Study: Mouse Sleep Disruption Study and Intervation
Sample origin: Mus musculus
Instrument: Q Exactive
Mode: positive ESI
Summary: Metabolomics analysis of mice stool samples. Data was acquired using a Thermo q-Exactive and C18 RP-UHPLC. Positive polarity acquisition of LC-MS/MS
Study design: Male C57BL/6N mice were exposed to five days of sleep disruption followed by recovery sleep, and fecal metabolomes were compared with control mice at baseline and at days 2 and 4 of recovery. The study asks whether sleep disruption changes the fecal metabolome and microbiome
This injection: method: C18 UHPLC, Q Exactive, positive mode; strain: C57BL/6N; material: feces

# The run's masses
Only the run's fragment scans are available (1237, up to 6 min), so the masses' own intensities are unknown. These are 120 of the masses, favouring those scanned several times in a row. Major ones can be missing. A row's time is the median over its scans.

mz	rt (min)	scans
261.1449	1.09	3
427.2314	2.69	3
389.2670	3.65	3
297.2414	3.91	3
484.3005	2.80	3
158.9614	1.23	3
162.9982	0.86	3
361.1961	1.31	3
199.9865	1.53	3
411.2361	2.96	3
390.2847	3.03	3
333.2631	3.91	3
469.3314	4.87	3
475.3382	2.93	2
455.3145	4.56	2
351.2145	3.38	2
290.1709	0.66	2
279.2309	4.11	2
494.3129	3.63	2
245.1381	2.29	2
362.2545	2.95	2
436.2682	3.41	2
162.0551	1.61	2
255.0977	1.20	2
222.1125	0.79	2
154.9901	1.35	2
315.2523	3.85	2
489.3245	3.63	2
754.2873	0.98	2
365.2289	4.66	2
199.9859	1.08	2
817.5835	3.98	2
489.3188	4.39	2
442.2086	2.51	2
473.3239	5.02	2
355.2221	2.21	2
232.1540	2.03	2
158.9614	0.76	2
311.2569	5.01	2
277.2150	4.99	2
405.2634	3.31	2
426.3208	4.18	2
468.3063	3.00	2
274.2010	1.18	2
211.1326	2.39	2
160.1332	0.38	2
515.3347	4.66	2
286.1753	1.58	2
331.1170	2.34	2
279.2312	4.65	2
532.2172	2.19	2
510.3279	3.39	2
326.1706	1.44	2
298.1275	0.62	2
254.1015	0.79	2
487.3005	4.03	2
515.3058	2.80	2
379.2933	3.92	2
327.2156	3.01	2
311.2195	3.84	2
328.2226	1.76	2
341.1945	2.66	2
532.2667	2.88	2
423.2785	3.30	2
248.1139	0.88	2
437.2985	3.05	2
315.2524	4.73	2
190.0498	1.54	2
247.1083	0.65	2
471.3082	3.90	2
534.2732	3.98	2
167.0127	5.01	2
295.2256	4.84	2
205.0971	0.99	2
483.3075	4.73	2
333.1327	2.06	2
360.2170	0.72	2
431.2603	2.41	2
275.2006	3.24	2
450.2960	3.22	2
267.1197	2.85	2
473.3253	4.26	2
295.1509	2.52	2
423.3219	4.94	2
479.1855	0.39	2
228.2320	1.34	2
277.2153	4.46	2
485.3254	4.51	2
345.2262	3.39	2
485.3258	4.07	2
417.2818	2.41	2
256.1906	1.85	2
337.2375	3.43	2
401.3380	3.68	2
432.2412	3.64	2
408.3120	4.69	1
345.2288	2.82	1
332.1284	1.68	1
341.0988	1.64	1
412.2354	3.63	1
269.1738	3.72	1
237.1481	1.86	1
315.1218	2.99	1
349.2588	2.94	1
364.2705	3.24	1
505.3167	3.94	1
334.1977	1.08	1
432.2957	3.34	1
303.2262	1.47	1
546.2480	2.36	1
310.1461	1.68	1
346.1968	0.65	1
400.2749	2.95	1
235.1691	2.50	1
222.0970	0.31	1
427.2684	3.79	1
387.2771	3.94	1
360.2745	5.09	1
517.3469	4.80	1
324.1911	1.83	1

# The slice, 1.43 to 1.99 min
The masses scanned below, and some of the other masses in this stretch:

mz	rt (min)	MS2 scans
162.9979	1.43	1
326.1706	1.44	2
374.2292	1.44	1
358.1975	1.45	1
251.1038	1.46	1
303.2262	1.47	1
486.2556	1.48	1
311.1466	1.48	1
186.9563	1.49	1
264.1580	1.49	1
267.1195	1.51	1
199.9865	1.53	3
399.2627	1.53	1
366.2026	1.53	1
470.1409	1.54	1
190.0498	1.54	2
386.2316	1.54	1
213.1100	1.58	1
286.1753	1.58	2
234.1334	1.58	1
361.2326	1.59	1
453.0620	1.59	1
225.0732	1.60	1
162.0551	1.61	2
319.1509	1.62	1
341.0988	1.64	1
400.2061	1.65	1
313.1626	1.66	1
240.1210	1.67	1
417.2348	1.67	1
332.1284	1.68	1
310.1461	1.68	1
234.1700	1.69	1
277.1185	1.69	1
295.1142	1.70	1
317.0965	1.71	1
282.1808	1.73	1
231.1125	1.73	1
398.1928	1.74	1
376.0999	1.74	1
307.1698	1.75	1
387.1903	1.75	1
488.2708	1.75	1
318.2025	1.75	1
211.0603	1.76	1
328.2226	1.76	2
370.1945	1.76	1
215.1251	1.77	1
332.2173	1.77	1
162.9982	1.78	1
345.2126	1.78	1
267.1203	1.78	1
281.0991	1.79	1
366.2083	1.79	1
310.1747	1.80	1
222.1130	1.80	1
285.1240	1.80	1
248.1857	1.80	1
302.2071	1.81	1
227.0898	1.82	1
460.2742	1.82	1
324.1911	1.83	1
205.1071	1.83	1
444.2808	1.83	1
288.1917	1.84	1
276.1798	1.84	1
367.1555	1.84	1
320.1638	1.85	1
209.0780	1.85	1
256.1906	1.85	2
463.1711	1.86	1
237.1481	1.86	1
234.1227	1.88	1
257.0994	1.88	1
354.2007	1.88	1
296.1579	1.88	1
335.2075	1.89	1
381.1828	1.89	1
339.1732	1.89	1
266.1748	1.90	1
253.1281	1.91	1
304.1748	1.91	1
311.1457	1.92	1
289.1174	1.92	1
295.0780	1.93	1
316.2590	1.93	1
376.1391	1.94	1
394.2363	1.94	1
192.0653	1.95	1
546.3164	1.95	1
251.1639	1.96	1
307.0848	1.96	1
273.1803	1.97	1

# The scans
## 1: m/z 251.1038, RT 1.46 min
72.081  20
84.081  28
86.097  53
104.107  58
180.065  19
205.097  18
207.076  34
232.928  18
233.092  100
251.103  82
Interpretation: The ion is C12H15N2O4+. Estimated probability 0.99.
Fragment ions: 72.081 C4H10N+; 84.081 C5H10N+; 180.065 C9H10NO3+; 205.097 C11H13N2O2+; 207.076 C10H11N2O3+; 233.092 C12H13N2O3+; 251.103 C12H15N2O4+ precursor

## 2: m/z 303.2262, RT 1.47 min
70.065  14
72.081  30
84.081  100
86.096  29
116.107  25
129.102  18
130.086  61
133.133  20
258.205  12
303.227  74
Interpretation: Ion C15H31N2O4+, likely [M+H]+ of C15H30N2O4; structure open. Estimated probability 0.93.
Fragment ions: 70.065 C4H8N+; 72.081 C4H10N+; 84.081 C5H10N+; 86.096 C5H12N+; 116.107 C6H14NO+; 129.102 C6H13N2O+; 130.086 C6H12NO2+; 133.133 C6H17N2O+; 258.205 C14H28NO3+; 303.227 C15H31N2O4+ precursor
Ranked candidates for C15H30N2O4 [M+H]+: CCCCCCC(O)CC(=O)NC(CCCCN)C(=O)O (in silico), p=14%; 3-hydroxydecanoyl ornithine, CCCCCCCC(O)CC(=O)NC(CCCN)C(=O)O, p=11%; none of these, p=75%

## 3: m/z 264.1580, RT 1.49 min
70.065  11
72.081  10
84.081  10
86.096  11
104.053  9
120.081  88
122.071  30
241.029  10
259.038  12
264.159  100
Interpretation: Ion formula probably C15H22NO3+. Estimated probability 0.50.
Fragment ions: 70.065 C4H8N+; 72.081 C4H10N+; 84.081 C5H10N+; 86.096 C5H12N+; 120.081 C8H10N+; 264.159 C15H22NO3+ precursor

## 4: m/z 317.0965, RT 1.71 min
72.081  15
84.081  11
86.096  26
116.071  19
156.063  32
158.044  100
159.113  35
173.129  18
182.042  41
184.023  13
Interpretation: Ion C11H14N6NaO4+, likely [M+Na]+ of C11H14N6O4; structure open. Another ion of the same compound would help confirm this. Estimated probability 0.91.
Fragment ions: 72.081 C4H10N+; 84.081 C5H10N+; 86.096 C5H12N+; 116.071 C5H10NO2+; 156.063 C5H11NNaO3+

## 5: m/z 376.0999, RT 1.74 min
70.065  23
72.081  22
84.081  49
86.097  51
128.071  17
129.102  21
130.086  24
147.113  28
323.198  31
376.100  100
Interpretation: Low-mass fragments fit 86.097 C5H12N+, 84.081 C5H10N+, 72.081 C4H10N+, 70.065 C4H8N+. Often a marker: 86.097 (leucine or isoleucine immonium), 84.081 (lysine or pipecolate immonium), 70.065 (proline immonium); isomers are possible.

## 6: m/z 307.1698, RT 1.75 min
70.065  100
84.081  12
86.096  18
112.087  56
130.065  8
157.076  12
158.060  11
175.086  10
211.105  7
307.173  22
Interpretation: Low-mass fragments fit 157.076 C10H9N2+, 130.065 C9H8N+, 86.096 C5H12N+, 84.081 C5H10N+, 70.065 C4H8N+. Often a marker: 86.096 (leucine or isoleucine immonium), 70.065 (proline immonium); isomers are possible.

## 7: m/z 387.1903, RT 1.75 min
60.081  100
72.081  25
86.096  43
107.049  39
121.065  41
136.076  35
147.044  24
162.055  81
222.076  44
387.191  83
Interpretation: Ion C21H27N2O5+, likely [M]+ of C21H27N2O5; structure open. Estimated probability 0.92. Class: Carboxylic acids and derivatives.
Fragment ions: 60.081 C3H10N+; 72.081 C4H10N+; 86.096 C5H12N+; 107.049 C7H7O+; 121.065 C8H9O+; 136.076 C8H10NO+; 147.044 C9H7O2+; 162.055 C9H8NO2+; 222.076 C11H12NO4+; 387.191 C21H27N2O5+ precursor
Ranked candidates for C21H27N2O5 [M]+: C[N+](C)(C)C(Cc1ccc(O)cc1)C(=O)NC(Cc1ccc(O)cc1)C(=O)O (in silico), p=22%; none of these, p=78%

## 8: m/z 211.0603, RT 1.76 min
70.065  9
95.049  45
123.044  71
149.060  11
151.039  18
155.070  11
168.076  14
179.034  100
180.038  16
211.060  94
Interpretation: Ion formula probably C10H11O5+. Estimated probability 0.70.
Fragment ions: 95.049 C6H7O+; 123.044 C7H7O2+; 149.060 C9H9O2+; 151.039 C8H7O3+; 155.070 C8H11O3+; 179.034 C9H7O4+; 211.060 C10H11O5+ precursor

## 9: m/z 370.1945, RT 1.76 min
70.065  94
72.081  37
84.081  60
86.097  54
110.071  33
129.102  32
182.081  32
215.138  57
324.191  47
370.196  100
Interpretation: Mass differences fit CH2O2 to 324.191. Low-mass fragments fit 86.097 C5H12N+, 84.081 C5H10N+, 72.081 C4H10N+, 70.065 C4H8N+. Often a marker: 86.097 (leucine or isoleucine immonium), 84.081 (lysine or pipecolate immonium), 70.065 (proline immonium); isomers are possible. Tentative formulas, best first: C17H28N3O6+, score 0.24.

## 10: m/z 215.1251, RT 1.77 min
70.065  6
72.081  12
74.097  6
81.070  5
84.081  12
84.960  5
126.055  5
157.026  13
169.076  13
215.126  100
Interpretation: Low-mass fragments fit 84.081 C5H10N+, 74.097 C4H12N+, 72.081 C4H10N+, 70.065 C4H8N+. Often a marker: 84.081 (lysine or pipecolate immonium), 70.065 (proline immonium); isomers are possible.

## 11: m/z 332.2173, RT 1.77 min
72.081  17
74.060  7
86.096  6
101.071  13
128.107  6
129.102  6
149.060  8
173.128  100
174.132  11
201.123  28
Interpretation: Ion C15H30N3O5+, likely [M+H]+ of C15H29N3O5; structure open. Estimated probability 0.98.
Fragment ions: 72.081 C4H10N+; 74.060 C3H8NO+; 86.096 C5H12N+; 101.071 C4H9N2O+; 128.107 C7H14NO+; 129.102 C6H13N2O+; 149.060 C9H9O2+; 173.128 C8H17N2O2+; 201.123 C9H17N2O3+
Ranked candidates for C15H29N3O5 [M+H]+: Thr-Val-Leu, CC(C)CC(NC(=O)C(NC(=O)C(N)C(C)O)C(C)C)C(=O)O, p=21%; Thr-Val-Ile, CCC(C)C(NC(=O)C(NC(=O)C(N)C(C)O)C(C)C)C(=O)O, p=9%; none of these, p=70%

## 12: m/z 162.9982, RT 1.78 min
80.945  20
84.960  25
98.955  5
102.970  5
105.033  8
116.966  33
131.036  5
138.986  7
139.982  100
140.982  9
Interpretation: Reads as inorganic or metal-containing ion. Estimated probability 0.80.

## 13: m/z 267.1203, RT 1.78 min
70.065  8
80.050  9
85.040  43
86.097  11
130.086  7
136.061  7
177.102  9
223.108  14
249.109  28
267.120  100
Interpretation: Mass differences fit H2O to 249.109. Low-mass fragments fit 86.097 C5H12N+, 85.040 C3H5N2O+, 80.050 C5H6N+, 70.065 C4H8N+. Often a marker: 86.097 (leucine or isoleucine immonium), 70.065 (proline immonium); isomers are possible.

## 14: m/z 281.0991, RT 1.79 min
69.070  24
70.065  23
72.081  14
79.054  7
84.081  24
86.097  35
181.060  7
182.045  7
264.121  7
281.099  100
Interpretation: Low-mass fragments fit 86.097 C5H12N+, 84.081 C5H10N+, 79.054 C6H7+, 72.081 C4H10N+, 70.065 C4H8N+, 69.070 C5H9+. Often a marker: 86.097 (leucine or isoleucine immonium), 84.081 (lysine or pipecolate immonium), 70.065 (proline immonium); isomers are possible.

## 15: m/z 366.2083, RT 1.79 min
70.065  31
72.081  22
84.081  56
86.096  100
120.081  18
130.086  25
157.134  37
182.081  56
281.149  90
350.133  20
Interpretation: Ion formula probably C14H33NNaO8+. Another ion of the same compound would help confirm this. Estimated probability 0.81.
Fragment ions: 70.065 C4H8N+; 72.081 C4H10N+; 84.081 C5H10N+; 86.096 C5H12N+; 120.081 C8H10N+; 130.086 C6H12NO2+; 182.081 C9H12NO3+

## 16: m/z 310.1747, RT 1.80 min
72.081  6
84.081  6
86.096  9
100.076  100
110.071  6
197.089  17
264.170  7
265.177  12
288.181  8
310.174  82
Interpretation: Ion formula probably C13H25N3NaO4+. Estimated probability 0.59.
Fragment ions: 72.081 C4H10N+; 84.081 C5H10N+; 86.096 C5H12N+; 100.076 C5H10NO+; 110.071 C5H8N3+; 197.089 C7H14N2NaO3+; 310.174 C13H25N3NaO4+ precursor

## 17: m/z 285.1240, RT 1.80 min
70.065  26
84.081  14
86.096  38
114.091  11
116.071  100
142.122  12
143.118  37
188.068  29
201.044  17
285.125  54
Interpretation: Low-mass fragments fit 116.071 C5H10NO2+, 86.096 C5H12N+, 84.081 C5H10N+, 70.065 C4H8N+. Often a marker: 86.096 (leucine or isoleucine immonium), 70.065 (proline immonium); isomers are possible. Tentative formulas, best first: C16H17N2O3+, score 0.32.

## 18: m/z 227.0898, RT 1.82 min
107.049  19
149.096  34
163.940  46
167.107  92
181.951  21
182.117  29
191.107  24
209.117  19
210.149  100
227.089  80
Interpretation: No confident match or formula.

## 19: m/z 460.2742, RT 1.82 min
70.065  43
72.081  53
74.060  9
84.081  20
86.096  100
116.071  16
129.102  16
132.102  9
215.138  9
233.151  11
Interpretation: Ion C20H38N5O7+, likely [M+H]+ of C20H37N5O7; structure open. A better scan would help confirm this. Estimated probability 0.89.
Fragment ions: 70.065 C4H8N+; 72.081 C4H10N+; 74.060 C3H8NO+; 84.081 C5H10N+; 86.096 C5H12N+; 116.071 C5H10NO2+; 129.102 C6H13N2O+; 132.102 C6H14NO2+; 215.138 C10H19N2O3+

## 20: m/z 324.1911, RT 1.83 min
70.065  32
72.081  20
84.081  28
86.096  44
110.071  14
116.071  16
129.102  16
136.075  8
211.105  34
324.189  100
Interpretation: Ion C14H27N3NaO4+, likely [M+Na]+ of C14H27N3O4; structure open. Estimated probability 0.78.
Fragment ions: 70.065 C4H8N+; 72.081 C4H10N+; 84.081 C5H10N+; 86.096 C5H12N+; 110.071 C5H8N3+; 116.071 C5H10NO2+; 129.102 C6H13N2O+; 136.075 C8H10NO+; 211.105 C8H16N2NaO3+; 324.189 C14H27N3NaO4+ precursor

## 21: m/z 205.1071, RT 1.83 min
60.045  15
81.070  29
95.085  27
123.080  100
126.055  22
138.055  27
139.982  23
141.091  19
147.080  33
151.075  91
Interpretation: Ion C9H17O5+, likely [M+H]+ of C9H16O5; structure open. Estimated probability 0.94.
Fragment ions: 81.070 C6H9+; 95.085 C7H11+; 123.080 C8H11O+; 141.091 C8H13O2+; 151.075 C9H11O2+
Ranked candidates for C9H16O5 [M+H]+: 4-hydroxynonanedioic acid, O=C(O)CCCCC(O)CCC(=O)O, p=14%; 3-hydroxynonanedioic acid, O=C(O)CCCCCC(O)CC(=O)O (in silico), p=3%; none of these, p=83%

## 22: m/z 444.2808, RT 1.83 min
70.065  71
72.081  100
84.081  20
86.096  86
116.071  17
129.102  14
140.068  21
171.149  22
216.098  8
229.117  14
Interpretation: Ion formula probably C20H38N5O6+. Estimated probability 0.50.
Fragment ions: 70.065 C4H8N+; 72.081 C4H10N+; 84.081 C5H10N+; 86.096 C5H12N+; 116.071 C5H10NO2+; 129.102 C6H13N2O+; 171.149 C9H19N2O+; 216.098 C8H14N3O4+

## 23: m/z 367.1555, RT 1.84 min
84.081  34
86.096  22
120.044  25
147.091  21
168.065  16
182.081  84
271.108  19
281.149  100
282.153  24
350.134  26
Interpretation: Low-mass fragments fit 147.091 C9H11N2+, 86.096 C5H12N+, 84.081 C5H10N+. Often a marker: 86.096 (leucine or isoleucine immonium), 84.081 (lysine or pipecolate immonium); isomers are possible.

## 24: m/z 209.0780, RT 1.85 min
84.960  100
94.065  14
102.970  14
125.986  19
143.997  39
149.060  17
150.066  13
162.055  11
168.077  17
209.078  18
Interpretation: The ion is C9H14NaO4+. Another ion of the same compound would help confirm this. Much of the strong signal is not assigned to this ion.

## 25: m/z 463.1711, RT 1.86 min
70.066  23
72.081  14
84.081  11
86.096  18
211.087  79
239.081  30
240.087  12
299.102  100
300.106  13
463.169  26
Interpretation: Reads as metal adduct ion. Estimated probability 0.65.

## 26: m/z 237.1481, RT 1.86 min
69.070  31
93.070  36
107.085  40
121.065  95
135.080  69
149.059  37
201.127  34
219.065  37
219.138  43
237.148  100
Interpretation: Precursor ion composition C14H21O3+; no structure assigned.
Fragment ions: 69.070 C5H9+; 93.070 C7H9+; 107.085 C8H11+; 121.065 C8H9O+; 135.080 C9H11O+; 149.059 C9H9O2+; 201.127 C14H17O+; 219.138 C14H19O2+; 237.148 C14H21O3+ precursor

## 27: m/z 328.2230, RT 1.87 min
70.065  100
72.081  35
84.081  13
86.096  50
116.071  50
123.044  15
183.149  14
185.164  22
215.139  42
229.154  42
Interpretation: Ion C16H30N3O4+, likely [M+H]+ of C16H29N3O4; structure open. Estimated probability 0.96.
Fragment ions: 70.065 C4H8N+; 72.081 C4H10N+; 84.081 C5H10N+; 86.096 C5H12N+; 116.071 C5H10NO2+; 123.044 C7H7O2+; 183.149 C10H19N2O+; 185.164 C10H21N2O+; 215.139 C10H19N2O3+; 229.154 C11H21N2O3+
Ranked candidates for C16H29N3O4 [M+H]+: Ile-Val-Pro, CCC(C)C(N)C(=O)NC(C(=O)N1CCCC1C(=O)O)C(C)C, p=14%; Leu-Val-Pro, CC(C)CC(N)C(=O)NC(C(=O)N1CCCC1C(=O)O)C(C)C, p=6%; Val-Ile-Pro, CCC(C)C(NC(=O)C(N)C(C)C)C(=O)N1CCCC1C(=O)O, p=6%; none of these, p=74%

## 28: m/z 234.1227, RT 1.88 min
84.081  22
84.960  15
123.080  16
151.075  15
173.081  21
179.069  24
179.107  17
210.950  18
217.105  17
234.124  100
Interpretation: Low-mass fragments fit 84.081 C5H10N+. Often a marker: 84.081 (lysine or pipecolate immonium); isomers are possible.

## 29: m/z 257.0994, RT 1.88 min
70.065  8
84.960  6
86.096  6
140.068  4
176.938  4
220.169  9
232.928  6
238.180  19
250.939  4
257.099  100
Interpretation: Low-mass fragments fit 86.096 C5H12N+, 70.065 C4H8N+. Often a marker: 86.096 (leucine or isoleucine immonium), 70.065 (proline immonium); isomers are possible.

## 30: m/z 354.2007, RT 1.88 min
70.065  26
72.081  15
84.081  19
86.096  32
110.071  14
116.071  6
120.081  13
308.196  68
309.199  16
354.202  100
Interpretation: Ion C15H29N3NaO5+, likely [M+Na]+ of C15H29N3O5; structure open. A better scan would help confirm this. Estimated probability 0.88.
Fragment ions: 70.065 C4H8N+; 72.081 C4H10N+; 84.081 C5H10N+; 86.096 C5H12N+; 110.071 C5H8N3+; 116.071 C5H10NO2+; 120.081 C8H10N+; 308.196 C14H27N3NaO3+; 354.202 C15H29N3NaO5+ precursor

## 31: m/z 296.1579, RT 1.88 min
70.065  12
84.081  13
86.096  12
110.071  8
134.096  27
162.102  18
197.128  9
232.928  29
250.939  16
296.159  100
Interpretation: Ion formula probably C14H22N3O4+. A better scan would help confirm this. Estimated probability 0.86.
Fragment ions: 70.065 C4H8N+; 84.081 C5H10N+; 86.096 C5H12N+; 110.071 C5H8N3+; 134.096 C9H12N+; 162.102 C9H12N3+; 197.128 C10H17N2O2+; 296.159 C14H22N3O4+ precursor
Ranked candidates for C14H18N2O4 [M+NH4]+: tyrosyl-proline, NC(Cc1ccc(O)cc1)C(=O)N1CCCC1C(=O)O, p=12%; prolyltyrosine, O=C(O)C(Cc1ccc(O)cc1)NC(=O)C1CCCN1, p=4%; none of these, p=84%

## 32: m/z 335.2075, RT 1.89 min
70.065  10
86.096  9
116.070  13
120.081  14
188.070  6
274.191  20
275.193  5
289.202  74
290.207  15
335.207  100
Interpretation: Mass differences fit CH2O2 to 289.202. Low-mass fragments fit 120.081 C8H10N+, 116.070 C5H10NO2+, 86.096 C5H12N+, 70.065 C4H8N+. Often a marker: 120.081 (phenylalanine immonium); isomers are possible. Tentative formulas, best first: C17H27N4O3+, score 0.48.

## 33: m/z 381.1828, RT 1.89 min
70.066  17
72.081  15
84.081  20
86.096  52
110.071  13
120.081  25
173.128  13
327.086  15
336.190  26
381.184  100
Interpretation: Low-mass fragments fit 120.081 C8H10N+, 86.096 C5H12N+, 84.081 C5H10N+, 72.081 C4H10N+, 70.066 C4H8N+. Often a marker: 120.081 (phenylalanine immonium), 86.096 (leucine or isoleucine immonium), 84.081 (lysine or pipecolate immonium); isomers are possible.

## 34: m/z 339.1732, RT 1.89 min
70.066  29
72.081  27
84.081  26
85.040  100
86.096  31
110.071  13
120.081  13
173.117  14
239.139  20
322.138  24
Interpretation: Low-mass fragments fit 120.081 C8H10N+, 86.096 C5H12N+, 85.040 C3H5N2O+, 84.081 C5H10N+, 72.081 C4H10N+, 70.066 C4H8N+. Often a marker: 86.096 (leucine or isoleucine immonium), 84.081 (lysine or pipecolate immonium), 70.066 (proline immonium); isomers are possible. Tentative formulas, best first: C17H27N2O3S+, score 0.19.

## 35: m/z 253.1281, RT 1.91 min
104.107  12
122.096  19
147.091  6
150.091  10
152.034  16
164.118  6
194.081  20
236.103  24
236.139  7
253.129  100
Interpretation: Ion C11H17N4O3+, likely [M+H]+ of C11H16N4O3; structure open. Estimated probability 0.93.
Fragment ions: 104.107 C5H14NO+; 122.096 C8H12N+; 147.091 C9H11N2+; 150.091 C9H12NO+; 152.034 C7H6NO3+; 164.118 C9H14N3+; 194.081 C10H12NO3+; 236.103 C11H14N3O3+; 253.129 C11H17N4O3+ precursor

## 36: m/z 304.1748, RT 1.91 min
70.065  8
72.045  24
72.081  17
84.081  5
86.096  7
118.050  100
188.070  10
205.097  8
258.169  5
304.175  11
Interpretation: Ion formula probably C14H26NO6+. Estimated probability 0.62.
Fragment ions: 70.065 C4H8N+; 72.045 C3H6NO+; 72.081 C4H10N+; 84.081 C5H10N+; 86.096 C5H12N+; 118.050 C4H8NO3+; 188.070 C11H10NO2+; 258.169 C13H24NO4+; 304.175 C14H26NO6+ precursor
Ranked candidates for C14H25NO6 [M+H]+: CC(C)(C)OC(=O)CN(CC(=O)O)CC(=O)OC(C)(C)C, p=23%; none of these, p=77%

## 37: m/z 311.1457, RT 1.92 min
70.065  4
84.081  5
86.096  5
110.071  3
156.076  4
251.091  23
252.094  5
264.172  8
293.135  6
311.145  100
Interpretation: Mass differences fit H2O to 293.135. Low-mass fragments fit 86.096 C5H12N+, 84.081 C5H10N+, 70.065 C4H8N+. Often a marker: 86.096 (leucine or isoleucine immonium), 84.081 (lysine or pipecolate immonium), 70.065 (proline immonium); isomers are possible.

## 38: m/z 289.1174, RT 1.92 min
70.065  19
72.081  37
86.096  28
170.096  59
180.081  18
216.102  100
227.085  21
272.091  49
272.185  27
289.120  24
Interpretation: Ion C15H17N2O4+, likely [M+H]+ of C15H16N2O4; structure open. Estimated probability 0.86.
Fragment ions: 70.065 C4H8N+; 72.081 C4H10N+; 86.096 C5H12N+; 170.096 C12H12N+; 180.081 C13H10N+; 216.102 C13H14NO2+; 272.091 C15H14NO4+; 289.120 C15H17N2O4+ precursor
Ranked candidates for C15H16N2O4 [M+H]+: O=C(O)CCC1NC(C(=O)O)Cc2c1[nH]c1ccccc21, p=26%; none of these, p=74%

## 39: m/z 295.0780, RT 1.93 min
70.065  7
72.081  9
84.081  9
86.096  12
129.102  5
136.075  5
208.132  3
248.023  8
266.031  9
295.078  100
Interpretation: Low-mass fragments fit 86.096 C5H12N+, 84.081 C5H10N+, 72.081 C4H10N+, 70.065 C4H8N+. Often a marker: 86.096 (leucine or isoleucine immonium), 84.081 (lysine or pipecolate immonium), 70.065 (proline immonium); isomers are possible.

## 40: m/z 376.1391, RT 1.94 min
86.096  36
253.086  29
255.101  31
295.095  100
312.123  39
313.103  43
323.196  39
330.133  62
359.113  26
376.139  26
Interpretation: The ion is C19H22NO7+. Estimated probability 0.98.
Fragment ions: 86.096 C5H12N+; 253.086 C16H13O3+; 255.101 C16H15O3+; 295.095 C18H15O4+; 312.123 C18H18NO4+; 330.133 C18H20NO5+; 359.113 C19H19O7+; 376.139 C19H22NO7+ precursor

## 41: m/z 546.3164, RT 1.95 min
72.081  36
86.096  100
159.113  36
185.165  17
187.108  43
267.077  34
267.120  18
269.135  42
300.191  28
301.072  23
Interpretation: Ion C24H44N5O9+, likely [M+H]+ of C24H43N5O9; structure open. Estimated probability 0.92.
Fragment ions: 72.081 C4H10N+; 86.096 C5H12N+; 159.113 C7H15N2O2+; 185.165 C10H21N2O+; 187.108 C8H15N2O3+; 267.077 C15H11N2O3+; 267.120 C9H19N2O7+; 269.135 C9H21N2O7+; 300.191 C14H26N3O4+

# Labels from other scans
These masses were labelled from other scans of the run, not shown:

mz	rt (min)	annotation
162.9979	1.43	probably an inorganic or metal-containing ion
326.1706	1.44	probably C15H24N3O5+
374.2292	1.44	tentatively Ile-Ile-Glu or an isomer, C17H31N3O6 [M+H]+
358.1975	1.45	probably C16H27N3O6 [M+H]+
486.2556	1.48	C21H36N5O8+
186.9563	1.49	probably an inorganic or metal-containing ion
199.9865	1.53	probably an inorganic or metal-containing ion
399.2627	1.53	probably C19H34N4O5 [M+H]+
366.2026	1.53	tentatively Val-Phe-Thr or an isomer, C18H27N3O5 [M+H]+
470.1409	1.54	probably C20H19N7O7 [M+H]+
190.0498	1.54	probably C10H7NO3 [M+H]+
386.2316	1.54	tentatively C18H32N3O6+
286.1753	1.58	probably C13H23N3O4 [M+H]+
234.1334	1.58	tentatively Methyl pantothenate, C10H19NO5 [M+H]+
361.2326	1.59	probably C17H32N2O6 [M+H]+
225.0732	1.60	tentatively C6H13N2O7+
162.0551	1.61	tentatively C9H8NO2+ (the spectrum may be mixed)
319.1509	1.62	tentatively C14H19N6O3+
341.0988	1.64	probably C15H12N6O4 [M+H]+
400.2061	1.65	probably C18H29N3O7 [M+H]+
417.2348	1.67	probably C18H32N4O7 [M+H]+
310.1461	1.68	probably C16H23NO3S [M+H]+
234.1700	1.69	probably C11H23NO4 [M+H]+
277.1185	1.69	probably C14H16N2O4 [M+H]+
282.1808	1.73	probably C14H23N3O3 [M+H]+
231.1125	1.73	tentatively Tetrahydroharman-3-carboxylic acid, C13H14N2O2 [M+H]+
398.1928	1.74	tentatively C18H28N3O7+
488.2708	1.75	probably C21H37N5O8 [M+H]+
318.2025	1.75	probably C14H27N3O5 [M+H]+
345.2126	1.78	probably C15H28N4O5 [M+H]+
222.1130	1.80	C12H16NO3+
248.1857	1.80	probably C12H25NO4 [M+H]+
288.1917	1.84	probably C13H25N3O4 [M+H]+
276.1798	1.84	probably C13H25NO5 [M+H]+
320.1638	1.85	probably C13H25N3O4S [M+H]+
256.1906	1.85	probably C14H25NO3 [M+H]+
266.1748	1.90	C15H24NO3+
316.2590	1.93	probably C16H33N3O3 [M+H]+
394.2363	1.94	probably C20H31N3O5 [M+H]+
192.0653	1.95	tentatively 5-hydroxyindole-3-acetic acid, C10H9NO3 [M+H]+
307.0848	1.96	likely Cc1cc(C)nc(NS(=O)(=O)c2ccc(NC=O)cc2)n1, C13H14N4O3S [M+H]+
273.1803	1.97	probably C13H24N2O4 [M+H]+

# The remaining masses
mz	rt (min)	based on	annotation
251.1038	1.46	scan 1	C12H15N2O4+
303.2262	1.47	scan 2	probably C15H30N2O4 [M+H]+
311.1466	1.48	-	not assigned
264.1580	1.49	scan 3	tentatively C15H22NO3+
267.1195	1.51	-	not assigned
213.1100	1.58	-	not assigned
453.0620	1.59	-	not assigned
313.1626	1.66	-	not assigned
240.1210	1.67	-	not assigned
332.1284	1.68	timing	probably [M+Na]+ of the molecule that gives 310.1461 (C16H23NO3S)
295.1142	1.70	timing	probably [M+H]+ of the molecule that gives 317.0965 (C11H14N6O4)
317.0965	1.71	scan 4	probably C11H14N6O4 [M+Na]+
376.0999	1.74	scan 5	not assigned
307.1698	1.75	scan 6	not assigned
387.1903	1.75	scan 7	probably C21H27N2O5 [M]+
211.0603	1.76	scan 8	tentatively C10H11O5+
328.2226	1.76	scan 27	probably C16H29N3O4 [M+H]+
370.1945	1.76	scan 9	not assigned
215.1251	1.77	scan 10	not assigned
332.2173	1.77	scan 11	probably C15H29N3O5 [M+H]+
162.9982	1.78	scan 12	probably an inorganic or metal-containing ion
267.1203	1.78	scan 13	not assigned
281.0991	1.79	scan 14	not assigned
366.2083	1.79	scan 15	tentatively C14H33NNaO8+
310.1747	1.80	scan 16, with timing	probably [M+Na]+ of the molecule that gives 288.1917 (C13H25N3O4)
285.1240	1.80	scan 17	not assigned
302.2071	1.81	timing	probably [M+H]+ of the molecule that gives 324.1911 (C14H27N3O4)
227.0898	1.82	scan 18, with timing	probably [M+Na]+ of the molecule that gives 205.1071 (C9H16O5)
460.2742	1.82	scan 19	probably C20H37N5O7 [M+H]+
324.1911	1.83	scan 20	probably C14H27N3O4 [M+Na]+
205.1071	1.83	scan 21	probably C9H16O5 [M+H]+
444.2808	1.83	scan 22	tentatively C20H38N5O6+
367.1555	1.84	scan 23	not assigned
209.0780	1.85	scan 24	probably C9H14NaO4+ (the spectrum may be mixed)
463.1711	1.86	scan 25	probably a metal adduct ion
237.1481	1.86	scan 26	C14H21O3+
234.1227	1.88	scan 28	not assigned
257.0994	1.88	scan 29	not assigned
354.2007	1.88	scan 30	probably C15H29N3O5 [M+Na]+
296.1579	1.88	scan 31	tentatively C14H22N3O4+
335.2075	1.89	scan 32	not assigned
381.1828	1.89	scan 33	not assigned
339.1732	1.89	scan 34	not assigned
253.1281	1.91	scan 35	probably C11H16N4O3 [M+H]+
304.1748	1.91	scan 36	tentatively C14H26NO6+
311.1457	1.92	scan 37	not assigned
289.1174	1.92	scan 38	probably C15H16N2O4 [M+H]+
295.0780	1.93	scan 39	not assigned
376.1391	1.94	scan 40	C19H22NO7+
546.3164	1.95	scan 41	probably C24H43N5O9 [M+H]+
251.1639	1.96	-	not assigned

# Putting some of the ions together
- At 1.68 min, 2 masses probably come from one molecule, C16H23NO3S: 310.1461 [M+H]+ and 332.1284 [M+Na]+.
- At 1.71 min, 2 masses probably come from one molecule, C11H14N6O4: 317.0965 [M+Na]+ and 295.1142 [M+H]+.
- At 1.83 min, 2 masses probably come from one molecule, C14H27N3O4: 324.1911 [M+Na]+ and 302.2071 [M+H]+.
- At 1.83 min, 2 masses probably come from one molecule, C9H16O5: 205.1071 [M+H]+ and 227.0898 [M+Na]+.
- At 1.84 min, 2 masses probably come from one molecule, C13H25N3O4: 288.1917 [M+H]+ and 310.1747 [M+Na]+.